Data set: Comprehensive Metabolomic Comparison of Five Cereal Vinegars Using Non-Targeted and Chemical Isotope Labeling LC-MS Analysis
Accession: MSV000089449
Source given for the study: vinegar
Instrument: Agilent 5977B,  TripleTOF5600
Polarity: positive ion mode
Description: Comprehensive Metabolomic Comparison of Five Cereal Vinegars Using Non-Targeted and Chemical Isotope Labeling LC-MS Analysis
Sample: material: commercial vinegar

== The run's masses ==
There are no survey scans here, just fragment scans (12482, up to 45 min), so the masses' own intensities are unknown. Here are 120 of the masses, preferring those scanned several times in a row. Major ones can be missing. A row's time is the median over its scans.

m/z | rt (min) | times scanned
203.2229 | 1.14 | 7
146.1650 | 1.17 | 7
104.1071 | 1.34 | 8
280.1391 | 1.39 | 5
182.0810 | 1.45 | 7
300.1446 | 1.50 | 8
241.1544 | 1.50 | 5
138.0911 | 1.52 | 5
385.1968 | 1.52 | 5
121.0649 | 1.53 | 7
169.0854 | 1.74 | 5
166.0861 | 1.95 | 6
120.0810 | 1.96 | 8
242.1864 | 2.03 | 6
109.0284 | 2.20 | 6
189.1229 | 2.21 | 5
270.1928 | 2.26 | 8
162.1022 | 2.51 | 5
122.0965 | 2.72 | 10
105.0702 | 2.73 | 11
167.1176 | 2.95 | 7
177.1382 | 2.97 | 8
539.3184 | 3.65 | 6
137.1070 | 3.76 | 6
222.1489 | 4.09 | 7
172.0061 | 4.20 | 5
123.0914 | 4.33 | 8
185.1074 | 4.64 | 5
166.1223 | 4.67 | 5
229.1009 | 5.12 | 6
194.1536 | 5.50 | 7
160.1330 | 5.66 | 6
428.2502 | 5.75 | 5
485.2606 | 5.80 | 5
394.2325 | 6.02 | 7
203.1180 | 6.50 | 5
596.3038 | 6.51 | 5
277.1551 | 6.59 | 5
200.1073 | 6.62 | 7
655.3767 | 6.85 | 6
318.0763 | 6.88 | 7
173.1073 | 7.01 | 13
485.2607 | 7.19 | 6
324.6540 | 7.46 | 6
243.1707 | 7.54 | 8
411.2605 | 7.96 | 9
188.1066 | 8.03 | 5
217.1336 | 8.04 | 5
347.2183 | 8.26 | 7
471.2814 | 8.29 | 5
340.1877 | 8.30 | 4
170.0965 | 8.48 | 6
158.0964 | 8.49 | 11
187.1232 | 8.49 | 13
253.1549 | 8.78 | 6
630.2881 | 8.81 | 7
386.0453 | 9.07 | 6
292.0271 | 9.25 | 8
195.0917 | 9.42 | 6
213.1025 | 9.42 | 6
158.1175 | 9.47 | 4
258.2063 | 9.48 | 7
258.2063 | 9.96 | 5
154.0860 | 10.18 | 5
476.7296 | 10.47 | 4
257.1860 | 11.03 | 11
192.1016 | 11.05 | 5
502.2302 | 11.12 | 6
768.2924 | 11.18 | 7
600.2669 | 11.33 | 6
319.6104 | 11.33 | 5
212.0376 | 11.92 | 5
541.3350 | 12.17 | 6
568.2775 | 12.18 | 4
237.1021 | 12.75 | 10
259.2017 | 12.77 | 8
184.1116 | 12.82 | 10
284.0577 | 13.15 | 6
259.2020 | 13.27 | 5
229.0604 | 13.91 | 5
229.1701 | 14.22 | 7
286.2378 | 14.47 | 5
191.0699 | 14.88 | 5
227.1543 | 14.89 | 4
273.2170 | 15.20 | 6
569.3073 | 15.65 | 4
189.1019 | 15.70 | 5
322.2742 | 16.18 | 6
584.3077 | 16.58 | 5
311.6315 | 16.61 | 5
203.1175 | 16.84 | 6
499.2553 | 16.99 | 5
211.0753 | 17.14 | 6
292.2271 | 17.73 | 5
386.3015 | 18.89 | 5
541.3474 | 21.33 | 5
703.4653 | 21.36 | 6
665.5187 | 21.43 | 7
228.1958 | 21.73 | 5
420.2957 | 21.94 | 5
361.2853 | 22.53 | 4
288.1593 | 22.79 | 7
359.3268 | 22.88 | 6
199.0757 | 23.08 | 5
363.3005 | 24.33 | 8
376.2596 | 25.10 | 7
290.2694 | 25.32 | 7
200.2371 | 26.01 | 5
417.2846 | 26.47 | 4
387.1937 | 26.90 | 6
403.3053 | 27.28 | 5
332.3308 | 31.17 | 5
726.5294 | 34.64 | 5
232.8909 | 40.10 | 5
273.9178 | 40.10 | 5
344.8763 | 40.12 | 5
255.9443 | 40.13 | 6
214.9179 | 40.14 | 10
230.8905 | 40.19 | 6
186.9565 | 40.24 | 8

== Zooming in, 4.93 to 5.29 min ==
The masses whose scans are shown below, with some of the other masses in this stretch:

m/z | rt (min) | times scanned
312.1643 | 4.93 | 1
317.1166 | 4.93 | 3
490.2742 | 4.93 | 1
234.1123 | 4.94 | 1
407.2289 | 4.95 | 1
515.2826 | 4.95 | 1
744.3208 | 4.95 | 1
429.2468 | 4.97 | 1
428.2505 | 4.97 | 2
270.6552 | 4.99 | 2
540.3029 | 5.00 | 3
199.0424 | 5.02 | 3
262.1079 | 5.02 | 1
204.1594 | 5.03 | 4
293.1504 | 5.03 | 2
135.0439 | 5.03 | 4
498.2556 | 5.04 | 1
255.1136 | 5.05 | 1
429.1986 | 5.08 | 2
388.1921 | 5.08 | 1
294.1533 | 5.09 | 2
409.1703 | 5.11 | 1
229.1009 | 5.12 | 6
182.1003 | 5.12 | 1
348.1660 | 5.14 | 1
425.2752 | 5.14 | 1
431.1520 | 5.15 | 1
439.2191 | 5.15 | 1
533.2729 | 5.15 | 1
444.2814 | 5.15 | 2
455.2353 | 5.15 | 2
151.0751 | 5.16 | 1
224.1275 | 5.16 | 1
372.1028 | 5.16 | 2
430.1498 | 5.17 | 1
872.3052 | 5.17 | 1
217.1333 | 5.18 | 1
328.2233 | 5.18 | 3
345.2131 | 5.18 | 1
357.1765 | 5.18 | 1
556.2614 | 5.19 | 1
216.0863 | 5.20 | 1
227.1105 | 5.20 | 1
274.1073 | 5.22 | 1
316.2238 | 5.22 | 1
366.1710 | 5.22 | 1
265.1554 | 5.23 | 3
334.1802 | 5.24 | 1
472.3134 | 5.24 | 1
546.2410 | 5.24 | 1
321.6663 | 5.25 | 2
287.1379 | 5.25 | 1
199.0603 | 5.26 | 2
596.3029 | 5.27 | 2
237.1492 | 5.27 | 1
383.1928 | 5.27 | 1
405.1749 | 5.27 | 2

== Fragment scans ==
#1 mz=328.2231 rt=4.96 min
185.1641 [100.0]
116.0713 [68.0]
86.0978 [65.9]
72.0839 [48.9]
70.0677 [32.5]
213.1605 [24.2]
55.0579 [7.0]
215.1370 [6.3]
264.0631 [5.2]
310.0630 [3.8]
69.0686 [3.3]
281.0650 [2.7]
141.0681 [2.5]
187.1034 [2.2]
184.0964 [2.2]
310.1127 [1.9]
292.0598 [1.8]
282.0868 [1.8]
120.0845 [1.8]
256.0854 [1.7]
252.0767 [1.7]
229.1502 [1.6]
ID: Tentative composition C16H30N3O4+. This spectrum alone may not be enough to confirm it.
Fragment ions: 86.0978: C5H12N+; 116.0713: C5H10NO2+; 185.1641: C10H21N2O+ (C6H9NO3 lost); 213.1605: C11H21N2O2+ (C5H9NO2 lost)

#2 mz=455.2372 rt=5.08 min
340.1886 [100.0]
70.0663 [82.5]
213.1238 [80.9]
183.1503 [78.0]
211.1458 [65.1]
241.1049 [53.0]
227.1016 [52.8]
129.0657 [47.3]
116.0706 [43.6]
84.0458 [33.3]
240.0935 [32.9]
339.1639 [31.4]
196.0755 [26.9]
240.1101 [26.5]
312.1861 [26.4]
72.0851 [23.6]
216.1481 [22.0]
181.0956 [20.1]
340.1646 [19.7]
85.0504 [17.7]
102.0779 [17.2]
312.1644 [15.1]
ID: Small ions: 129.0657 C5H9N2O2+, 116.0706 C5H10NO2+, 70.0663 C4H8N+. Ranked ion formulas (unconfirmed): C22H35N2O8+ 0.09.

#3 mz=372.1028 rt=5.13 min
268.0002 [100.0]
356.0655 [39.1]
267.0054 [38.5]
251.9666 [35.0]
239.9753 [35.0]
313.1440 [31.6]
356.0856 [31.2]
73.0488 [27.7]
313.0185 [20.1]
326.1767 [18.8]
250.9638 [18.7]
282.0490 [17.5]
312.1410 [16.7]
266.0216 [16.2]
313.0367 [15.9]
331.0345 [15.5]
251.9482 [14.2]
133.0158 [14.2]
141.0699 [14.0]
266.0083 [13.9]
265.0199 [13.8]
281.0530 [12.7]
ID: Small ions: 141.0699 C11H9+.

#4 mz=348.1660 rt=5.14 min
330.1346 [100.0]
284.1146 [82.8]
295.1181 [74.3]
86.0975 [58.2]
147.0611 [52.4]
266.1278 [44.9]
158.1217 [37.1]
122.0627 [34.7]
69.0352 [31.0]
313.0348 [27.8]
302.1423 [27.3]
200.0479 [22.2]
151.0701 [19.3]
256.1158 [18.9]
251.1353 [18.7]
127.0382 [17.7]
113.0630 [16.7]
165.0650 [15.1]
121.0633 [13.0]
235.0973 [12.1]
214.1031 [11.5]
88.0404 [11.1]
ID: Small ions: 88.0404 C3H6NO2+, 86.0975 C5H12N+.

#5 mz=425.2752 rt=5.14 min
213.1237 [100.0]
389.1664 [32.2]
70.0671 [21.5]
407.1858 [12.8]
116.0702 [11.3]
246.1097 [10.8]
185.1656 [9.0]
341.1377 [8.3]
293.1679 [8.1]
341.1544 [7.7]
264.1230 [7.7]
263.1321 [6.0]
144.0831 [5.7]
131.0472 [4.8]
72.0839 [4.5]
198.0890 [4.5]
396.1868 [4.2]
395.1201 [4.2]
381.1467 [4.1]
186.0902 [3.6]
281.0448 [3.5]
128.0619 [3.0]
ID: Ion C21H37N4O5+, likely [M+H]+ of C21H36N4O5; structure open.
Fragment ions: 116.0702: C5H10NO2+; 185.1656: C10H21N2O+; 213.1237: C10H17N2O3+; 246.1097: C9H16N3O5+ (C12H21N lost); 264.1230: C14H18NO4+ (C7H19N3O lost)
Ranked candidates for C21H36N4O5 [M+H]+: CC(C)CC(N)C(=O)NC(C(=O)N1CCCC1C(=O)N1CCCC1C(=O)O)C(C)C 0.15; CC(C)C(N)C(=O)N(C)C(C(=O)N1CCCC1C(=O)N1CCCC1C(=O)O)C(C)C 0.04; CC(C)CC(NC(=O)C(N)C(C)C)C(=O)N1CCCC1C(=O)N1CCCC1C(=O)O (in silico) 0.04; CCC(C)C(NC(=O)C(N)C(C)C)C(=O)N1CCCC1C(=O)N1CCCC1C(=O)O (in silico) 0.03; CCC(C)C(N)C(=O)NC(C(=O)N1CCCC1C(=O)N1CCCC1C(=O)O)C(C)C (in silico) 0.03; other 0.71

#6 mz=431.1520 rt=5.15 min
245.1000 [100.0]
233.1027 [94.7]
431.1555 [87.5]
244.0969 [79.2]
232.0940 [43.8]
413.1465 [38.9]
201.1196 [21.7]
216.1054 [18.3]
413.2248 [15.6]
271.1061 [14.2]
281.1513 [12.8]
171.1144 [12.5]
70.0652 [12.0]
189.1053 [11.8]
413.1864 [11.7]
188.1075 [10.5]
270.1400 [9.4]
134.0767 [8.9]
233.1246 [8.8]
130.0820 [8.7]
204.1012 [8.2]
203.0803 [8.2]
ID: Small ions: 70.0652 C4H8N+.

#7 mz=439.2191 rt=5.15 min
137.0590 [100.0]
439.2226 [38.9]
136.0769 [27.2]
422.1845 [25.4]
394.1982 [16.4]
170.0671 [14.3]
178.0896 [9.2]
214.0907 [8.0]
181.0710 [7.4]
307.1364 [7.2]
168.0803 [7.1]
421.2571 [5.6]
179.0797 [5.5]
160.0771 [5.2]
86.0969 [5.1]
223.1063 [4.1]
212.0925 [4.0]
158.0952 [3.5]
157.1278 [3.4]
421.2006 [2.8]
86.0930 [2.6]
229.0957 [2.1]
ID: Mass differences fit CH3NO to 394.1982. Small ions: 136.0769 C8H10NO+, 86.0969 C5H12N+.

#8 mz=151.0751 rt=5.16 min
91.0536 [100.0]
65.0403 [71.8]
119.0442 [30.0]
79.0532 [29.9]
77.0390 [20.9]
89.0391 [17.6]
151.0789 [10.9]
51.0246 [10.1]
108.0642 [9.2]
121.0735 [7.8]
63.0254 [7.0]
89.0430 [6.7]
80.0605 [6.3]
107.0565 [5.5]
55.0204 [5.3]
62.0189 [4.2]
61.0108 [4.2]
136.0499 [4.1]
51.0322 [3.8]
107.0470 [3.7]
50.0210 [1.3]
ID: Ion formula C9H11O2+; adduct and structure open.

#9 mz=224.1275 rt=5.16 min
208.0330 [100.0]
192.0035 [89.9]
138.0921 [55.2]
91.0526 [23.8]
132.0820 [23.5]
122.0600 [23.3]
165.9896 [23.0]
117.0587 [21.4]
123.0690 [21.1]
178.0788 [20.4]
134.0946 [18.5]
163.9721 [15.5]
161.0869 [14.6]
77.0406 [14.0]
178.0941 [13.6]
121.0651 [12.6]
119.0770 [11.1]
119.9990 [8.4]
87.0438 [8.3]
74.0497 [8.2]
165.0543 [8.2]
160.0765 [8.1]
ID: Tentative composition C12H18NO3+. Some main peaks are unassigned, so the spectrum may be mixed.

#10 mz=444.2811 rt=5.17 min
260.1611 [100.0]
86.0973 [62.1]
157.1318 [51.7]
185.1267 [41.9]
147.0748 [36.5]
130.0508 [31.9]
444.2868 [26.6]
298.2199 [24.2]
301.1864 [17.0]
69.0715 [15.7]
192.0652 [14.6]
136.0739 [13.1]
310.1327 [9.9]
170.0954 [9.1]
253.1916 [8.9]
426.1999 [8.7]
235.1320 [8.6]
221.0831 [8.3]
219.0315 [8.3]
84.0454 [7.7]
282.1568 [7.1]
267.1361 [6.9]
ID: Ion C20H38N5O6+, likely [M+H]+ of C20H37N5O6; structure open.
Fragment ions: 84.0454: C4H6NO+; 86.0973: C5H12N+; 130.0508: C5H8NO3+; 192.0652: C10H10NO3+; 221.0831: C13H9N4+; 253.1916: C14H25N2O2+ (C6H13N3O4 lost); 260.1611: C11H22N3O4+ (C9H16N2O2 lost); 267.1361: C13H19N2O4+ (C7H19N3O2 lost); 282.1568: C12H20N5O3+ (C8H18O3 lost); 301.1864: C13H25N4O4+ (C7H13NO2 lost); 444.2868: precursor

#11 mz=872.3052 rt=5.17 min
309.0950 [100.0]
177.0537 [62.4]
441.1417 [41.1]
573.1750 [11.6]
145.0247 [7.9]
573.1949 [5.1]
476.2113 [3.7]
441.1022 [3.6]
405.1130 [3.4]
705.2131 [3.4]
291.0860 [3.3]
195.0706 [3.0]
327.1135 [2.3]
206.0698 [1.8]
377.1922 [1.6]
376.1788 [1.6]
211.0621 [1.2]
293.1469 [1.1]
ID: Ion C35H54NO24+, likely [M+NH4]+ of C35H50O24; structure open.

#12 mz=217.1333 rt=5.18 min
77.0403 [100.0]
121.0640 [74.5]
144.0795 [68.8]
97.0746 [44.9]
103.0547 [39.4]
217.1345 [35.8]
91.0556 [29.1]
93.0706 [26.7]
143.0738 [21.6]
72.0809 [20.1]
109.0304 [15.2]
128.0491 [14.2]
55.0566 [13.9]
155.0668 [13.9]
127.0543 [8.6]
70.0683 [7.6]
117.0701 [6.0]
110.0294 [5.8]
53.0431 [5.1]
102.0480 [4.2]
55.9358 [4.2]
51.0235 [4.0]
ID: Tentative composition C13H17N2O+. This spectrum alone may not be enough to confirm it.

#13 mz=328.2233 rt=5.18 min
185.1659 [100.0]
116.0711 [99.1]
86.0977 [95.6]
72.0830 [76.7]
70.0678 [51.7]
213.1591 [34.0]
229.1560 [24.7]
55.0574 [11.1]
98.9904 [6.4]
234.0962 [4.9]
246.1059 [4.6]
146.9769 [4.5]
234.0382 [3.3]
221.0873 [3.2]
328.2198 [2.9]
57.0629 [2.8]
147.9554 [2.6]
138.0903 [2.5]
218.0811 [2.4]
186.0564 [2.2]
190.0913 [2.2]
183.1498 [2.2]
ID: Tentative composition C16H30N3O4+. This spectrum alone may not be enough to confirm it.
Fragment ions: 86.0977: C5H12N+; 116.0711: C5H10NO2+; 185.1659: C10H21N2O+ (C6H9NO3 lost); 213.1591: C11H21N2O2+ (C5H9NO2 lost); 229.1560: C11H21N2O3+ (C5H9NO lost)

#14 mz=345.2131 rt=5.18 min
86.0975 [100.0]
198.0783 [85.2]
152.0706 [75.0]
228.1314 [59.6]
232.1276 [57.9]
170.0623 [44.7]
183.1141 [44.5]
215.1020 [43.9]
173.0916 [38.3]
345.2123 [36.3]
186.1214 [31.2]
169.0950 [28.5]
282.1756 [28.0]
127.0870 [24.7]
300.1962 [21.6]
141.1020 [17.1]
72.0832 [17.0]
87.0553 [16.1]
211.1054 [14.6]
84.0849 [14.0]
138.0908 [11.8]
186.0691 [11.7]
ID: Tentatively Ile-Asn-Val, CCC(C)C(N)C(=O)NC(CC(N)=O)C(=O)NC(C(=O)O)C(C)C or a related isomer (C15H28N4O5, [M+H]+).
Fragment ions: 86.0975: C5H12N+; 87.0553: C3H7N2O+; 127.0870: C6H11N2O+; 138.0908: C8H12NO+; 141.1020: C7H13N2O+; 152.0706: C8H10NO2+ (C7H19N3O3 lost); 173.0916: C7H13N2O3+ (C8H16N2O2 lost); 183.1141: C9H15N2O2+ (C6H14N2O3 lost); 186.0691: C12H10O2+•; 198.0783: C12H10N2O+•; 211.1054: C5H15N4O5+ (C10H14 lost); 215.1020: C9H15N2O4+ (C6H14N2O lost); 345.2123: precursor
Ranked candidates for C15H28N4O5 [M+H]+: Ile-Asn-Val, CCC(C)C(N)C(=O)NC(CC(N)=O)C(=O)NC(C(=O)O)C(C)C 0.38; Leu-Asn-Val, CC(C)CC(N)C(=O)NC(CC(N)=O)C(=O)NC(C(=O)O)C(C)C 0.07; other 0.55

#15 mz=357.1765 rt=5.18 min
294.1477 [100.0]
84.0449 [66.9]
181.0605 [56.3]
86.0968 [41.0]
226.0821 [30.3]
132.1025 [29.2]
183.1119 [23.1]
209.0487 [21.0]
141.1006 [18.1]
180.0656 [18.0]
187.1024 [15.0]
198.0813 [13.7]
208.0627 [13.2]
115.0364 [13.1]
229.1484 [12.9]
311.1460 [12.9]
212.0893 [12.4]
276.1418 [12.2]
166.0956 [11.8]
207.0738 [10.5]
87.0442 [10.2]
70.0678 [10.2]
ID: Tentative composition C15H25N4O6+.
Fragment ions: 84.0449: C4H6NO+; 86.0968: C5H12N+; 87.0442: C4H7O2+; 132.1025: C6H14NO2+; 180.0656: C9H10NO3+ (C6H15N3O3 lost); 181.0605: C8H9N2O3+ (C7H16N2O3 lost); 207.0738: C5H11N4O5+ (C10H14O lost); 208.0627: C13H8N2O+•; 209.0487: C13H7NO2+•; 212.0893: C5H14N3O6+ (C10H11N lost); 226.0821: C9H12N3O4+ (C6H13NO2 lost); 294.1477: C14H20N3O4+ (CH5NO2 lost)

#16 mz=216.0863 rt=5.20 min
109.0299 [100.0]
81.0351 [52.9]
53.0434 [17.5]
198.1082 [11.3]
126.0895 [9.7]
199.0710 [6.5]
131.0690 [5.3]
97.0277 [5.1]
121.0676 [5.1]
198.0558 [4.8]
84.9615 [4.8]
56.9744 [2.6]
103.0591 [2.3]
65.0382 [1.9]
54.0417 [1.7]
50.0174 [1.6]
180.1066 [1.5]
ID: Tentative composition C9H14NO5+.
Fragment ions: 97.0277: C5H5O2+ (C4H9NO3 lost); 109.0299: C6H5O2+ (C3H9NO3 lost)

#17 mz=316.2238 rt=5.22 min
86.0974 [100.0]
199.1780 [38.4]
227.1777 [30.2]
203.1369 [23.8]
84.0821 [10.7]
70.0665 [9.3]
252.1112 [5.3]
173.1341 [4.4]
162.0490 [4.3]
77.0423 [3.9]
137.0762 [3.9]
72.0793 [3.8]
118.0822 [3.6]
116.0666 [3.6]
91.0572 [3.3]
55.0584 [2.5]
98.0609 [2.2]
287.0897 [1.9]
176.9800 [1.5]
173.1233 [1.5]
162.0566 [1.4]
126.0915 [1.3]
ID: Small ions: 86.0974 C5H12N+, 84.0821 C5H10N+.

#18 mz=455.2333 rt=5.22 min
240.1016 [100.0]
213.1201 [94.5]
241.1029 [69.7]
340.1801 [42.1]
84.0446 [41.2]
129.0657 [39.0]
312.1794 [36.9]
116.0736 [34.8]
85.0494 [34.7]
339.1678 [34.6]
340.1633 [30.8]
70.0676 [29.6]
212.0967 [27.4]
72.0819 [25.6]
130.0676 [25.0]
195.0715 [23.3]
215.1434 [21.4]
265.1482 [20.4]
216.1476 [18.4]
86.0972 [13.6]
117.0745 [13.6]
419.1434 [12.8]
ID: Ion C20H32N5O7+, likely [M+H]+ of C20H31N5O7; structure open. The selected precursor is its M+1 isotope peak.

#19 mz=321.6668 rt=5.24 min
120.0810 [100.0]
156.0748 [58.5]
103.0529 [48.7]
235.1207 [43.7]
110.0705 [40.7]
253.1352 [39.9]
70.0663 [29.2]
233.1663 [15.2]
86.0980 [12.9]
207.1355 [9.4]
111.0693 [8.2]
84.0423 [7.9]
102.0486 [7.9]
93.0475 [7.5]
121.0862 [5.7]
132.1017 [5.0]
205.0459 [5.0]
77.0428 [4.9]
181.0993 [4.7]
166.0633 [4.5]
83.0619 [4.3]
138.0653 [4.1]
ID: Small ions: 120.0810 C8H10N+, 70.0663 C4H8N+.

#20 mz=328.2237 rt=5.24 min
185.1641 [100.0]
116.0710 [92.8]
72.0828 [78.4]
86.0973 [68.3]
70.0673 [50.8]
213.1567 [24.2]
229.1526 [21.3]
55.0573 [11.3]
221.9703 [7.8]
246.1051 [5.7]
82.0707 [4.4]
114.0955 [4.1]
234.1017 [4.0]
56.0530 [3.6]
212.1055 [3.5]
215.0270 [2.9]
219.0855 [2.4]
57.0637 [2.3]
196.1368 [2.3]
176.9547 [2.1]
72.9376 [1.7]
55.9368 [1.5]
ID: Small ions: 116.0710 C5H10NO2+, 86.0973 C5H12N+.

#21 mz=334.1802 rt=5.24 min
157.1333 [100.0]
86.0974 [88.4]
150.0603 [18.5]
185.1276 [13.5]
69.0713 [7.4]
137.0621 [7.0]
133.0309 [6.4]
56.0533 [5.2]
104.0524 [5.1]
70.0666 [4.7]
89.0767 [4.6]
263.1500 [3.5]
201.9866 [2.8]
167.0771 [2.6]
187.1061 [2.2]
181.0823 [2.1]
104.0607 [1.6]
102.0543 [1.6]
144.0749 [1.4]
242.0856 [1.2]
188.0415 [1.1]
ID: Ion C14H28N3O4S+, likely [M+H]+ of C14H27N3O4S; structure open.
Fragment ions: 86.0974: C5H12N+; 104.0524: C4H10NS+; 157.1333: C8H17N2O+ (C6H11NO3S lost)
Ranked candidates for C14H27N3O4S [M+H]+: Ile-Ala-Met, CCC(C)C(N)C(=O)NC(C)C(=O)NC(CCSC)C(=O)O 0.50; other 0.50

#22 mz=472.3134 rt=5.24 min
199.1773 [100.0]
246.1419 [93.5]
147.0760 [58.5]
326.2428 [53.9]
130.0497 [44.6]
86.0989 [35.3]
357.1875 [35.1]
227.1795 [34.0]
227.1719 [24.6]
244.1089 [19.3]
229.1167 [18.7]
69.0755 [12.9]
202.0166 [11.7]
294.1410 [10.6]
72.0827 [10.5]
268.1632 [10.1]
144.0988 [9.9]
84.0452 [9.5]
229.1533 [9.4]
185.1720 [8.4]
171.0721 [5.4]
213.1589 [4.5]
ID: Small ions: 147.0760 C5H11N2O3+, 130.0497 C5H8NO3+, 84.0452 C4H6NO+.

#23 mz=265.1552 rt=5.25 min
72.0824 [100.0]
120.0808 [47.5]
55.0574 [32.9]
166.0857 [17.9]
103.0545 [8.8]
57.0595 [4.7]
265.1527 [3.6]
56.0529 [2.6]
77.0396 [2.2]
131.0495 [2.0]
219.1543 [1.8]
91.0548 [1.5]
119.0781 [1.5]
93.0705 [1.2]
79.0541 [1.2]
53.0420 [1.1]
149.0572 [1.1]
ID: Level 2: Valylphenylalanine | C14H20N2O3 | [M+H]+ | CC(C)C(N)C(=O)NC(Cc1ccccc1)C(=O)O.
Fragment ions: 77.0396: C6H5+ phenyl; 79.0541: C6H7+ (piece *c1ccccc1); 91.0548: C7H7+ benzyl/tropylium; 93.0705: C7H9+ (piece *Cc1ccccc1); 103.0545: C8H7+ (C6H14N2O3 lost); 120.0808: C8H10N+ phenylalanine immonium; 131.0495: C9H7O+ (C5H14N2O2 lost); 166.0857: C9H12NO2+ (piece *NC(Cc1ccccc1)C(=O)O); 265.1527: precursor

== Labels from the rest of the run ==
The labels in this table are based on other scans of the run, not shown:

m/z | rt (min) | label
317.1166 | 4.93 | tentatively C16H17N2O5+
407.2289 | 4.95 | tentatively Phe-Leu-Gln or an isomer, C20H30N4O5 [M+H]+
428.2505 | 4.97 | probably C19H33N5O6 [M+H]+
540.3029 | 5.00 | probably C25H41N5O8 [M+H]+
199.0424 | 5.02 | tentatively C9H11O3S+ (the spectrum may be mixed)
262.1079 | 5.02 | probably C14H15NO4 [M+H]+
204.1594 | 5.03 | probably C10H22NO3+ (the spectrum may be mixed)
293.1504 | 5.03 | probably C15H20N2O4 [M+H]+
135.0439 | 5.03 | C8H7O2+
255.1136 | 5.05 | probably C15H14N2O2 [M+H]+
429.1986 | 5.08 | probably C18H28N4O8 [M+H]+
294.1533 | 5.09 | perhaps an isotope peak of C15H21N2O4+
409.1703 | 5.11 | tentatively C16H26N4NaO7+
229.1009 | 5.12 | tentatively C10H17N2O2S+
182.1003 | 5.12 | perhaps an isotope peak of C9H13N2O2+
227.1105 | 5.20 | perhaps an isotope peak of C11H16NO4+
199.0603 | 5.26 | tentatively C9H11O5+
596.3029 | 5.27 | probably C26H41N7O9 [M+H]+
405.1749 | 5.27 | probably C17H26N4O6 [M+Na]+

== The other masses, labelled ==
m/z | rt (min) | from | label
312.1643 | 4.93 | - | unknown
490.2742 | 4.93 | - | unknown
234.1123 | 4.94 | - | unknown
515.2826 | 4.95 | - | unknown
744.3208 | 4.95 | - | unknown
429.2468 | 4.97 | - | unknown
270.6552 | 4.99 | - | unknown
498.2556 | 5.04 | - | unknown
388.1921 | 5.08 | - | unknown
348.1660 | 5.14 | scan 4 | unknown
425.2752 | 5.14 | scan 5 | probably C21H36N4O5 [M+H]+
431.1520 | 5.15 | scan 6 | unknown
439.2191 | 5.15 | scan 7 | unknown
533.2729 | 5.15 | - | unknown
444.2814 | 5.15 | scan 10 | probably C20H37N5O6 [M+H]+
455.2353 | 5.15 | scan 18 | perhaps an isotope peak of C20H32N5O7+
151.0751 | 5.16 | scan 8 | probably C9H11O2+
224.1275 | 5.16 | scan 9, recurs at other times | tentatively C12H18NO3+ (the spectrum may be mixed) (perhaps background, or a peak's tail)
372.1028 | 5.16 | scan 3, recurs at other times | unknown (perhaps background, or a peak's tail)
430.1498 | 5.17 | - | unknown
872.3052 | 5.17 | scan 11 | probably C35H50O24 [M+NH4]+
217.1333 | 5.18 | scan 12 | tentatively C13H17N2O+
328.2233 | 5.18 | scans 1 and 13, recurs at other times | tentatively C16H30N3O4+ (perhaps background, or a peak's tail)
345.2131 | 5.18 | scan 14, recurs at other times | tentatively Ile-Asn-Val or an isomer, C15H28N4O5 [M+H]+ (perhaps background, or a peak's tail)
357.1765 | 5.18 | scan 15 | tentatively C15H25N4O6+
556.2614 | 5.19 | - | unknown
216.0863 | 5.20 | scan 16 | tentatively C9H14NO5+
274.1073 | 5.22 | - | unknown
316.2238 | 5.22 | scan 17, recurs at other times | unknown (perhaps background, or a peak's tail)
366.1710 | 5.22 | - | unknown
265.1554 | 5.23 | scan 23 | putatively Valylphenylalanine, C14H20N2O3 [M+H]+
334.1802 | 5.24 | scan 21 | probably C14H27N3O4S [M+H]+
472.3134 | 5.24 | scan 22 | unknown
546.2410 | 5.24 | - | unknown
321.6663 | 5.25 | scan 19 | unknown
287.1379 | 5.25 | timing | probably [M+Na]+ of the molecule that gives 265.1554 (putatively Valylphenylalanine)
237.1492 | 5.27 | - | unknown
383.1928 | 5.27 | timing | probably [M+H]+ of the molecule that gives 405.1749 (C17H26N4O6)

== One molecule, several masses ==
- At 5.23 min, 2 masses probably come from one molecule, putatively Valylphenylalanine (C14H20N2O3): 265.1554 [M+H]+ and 287.1379 [M+Na]+.
- At 5.27 min, 2 masses probably come from one molecule, C17H26N4O6: 405.1749 [M+Na]+ and 383.1928 [M+H]+.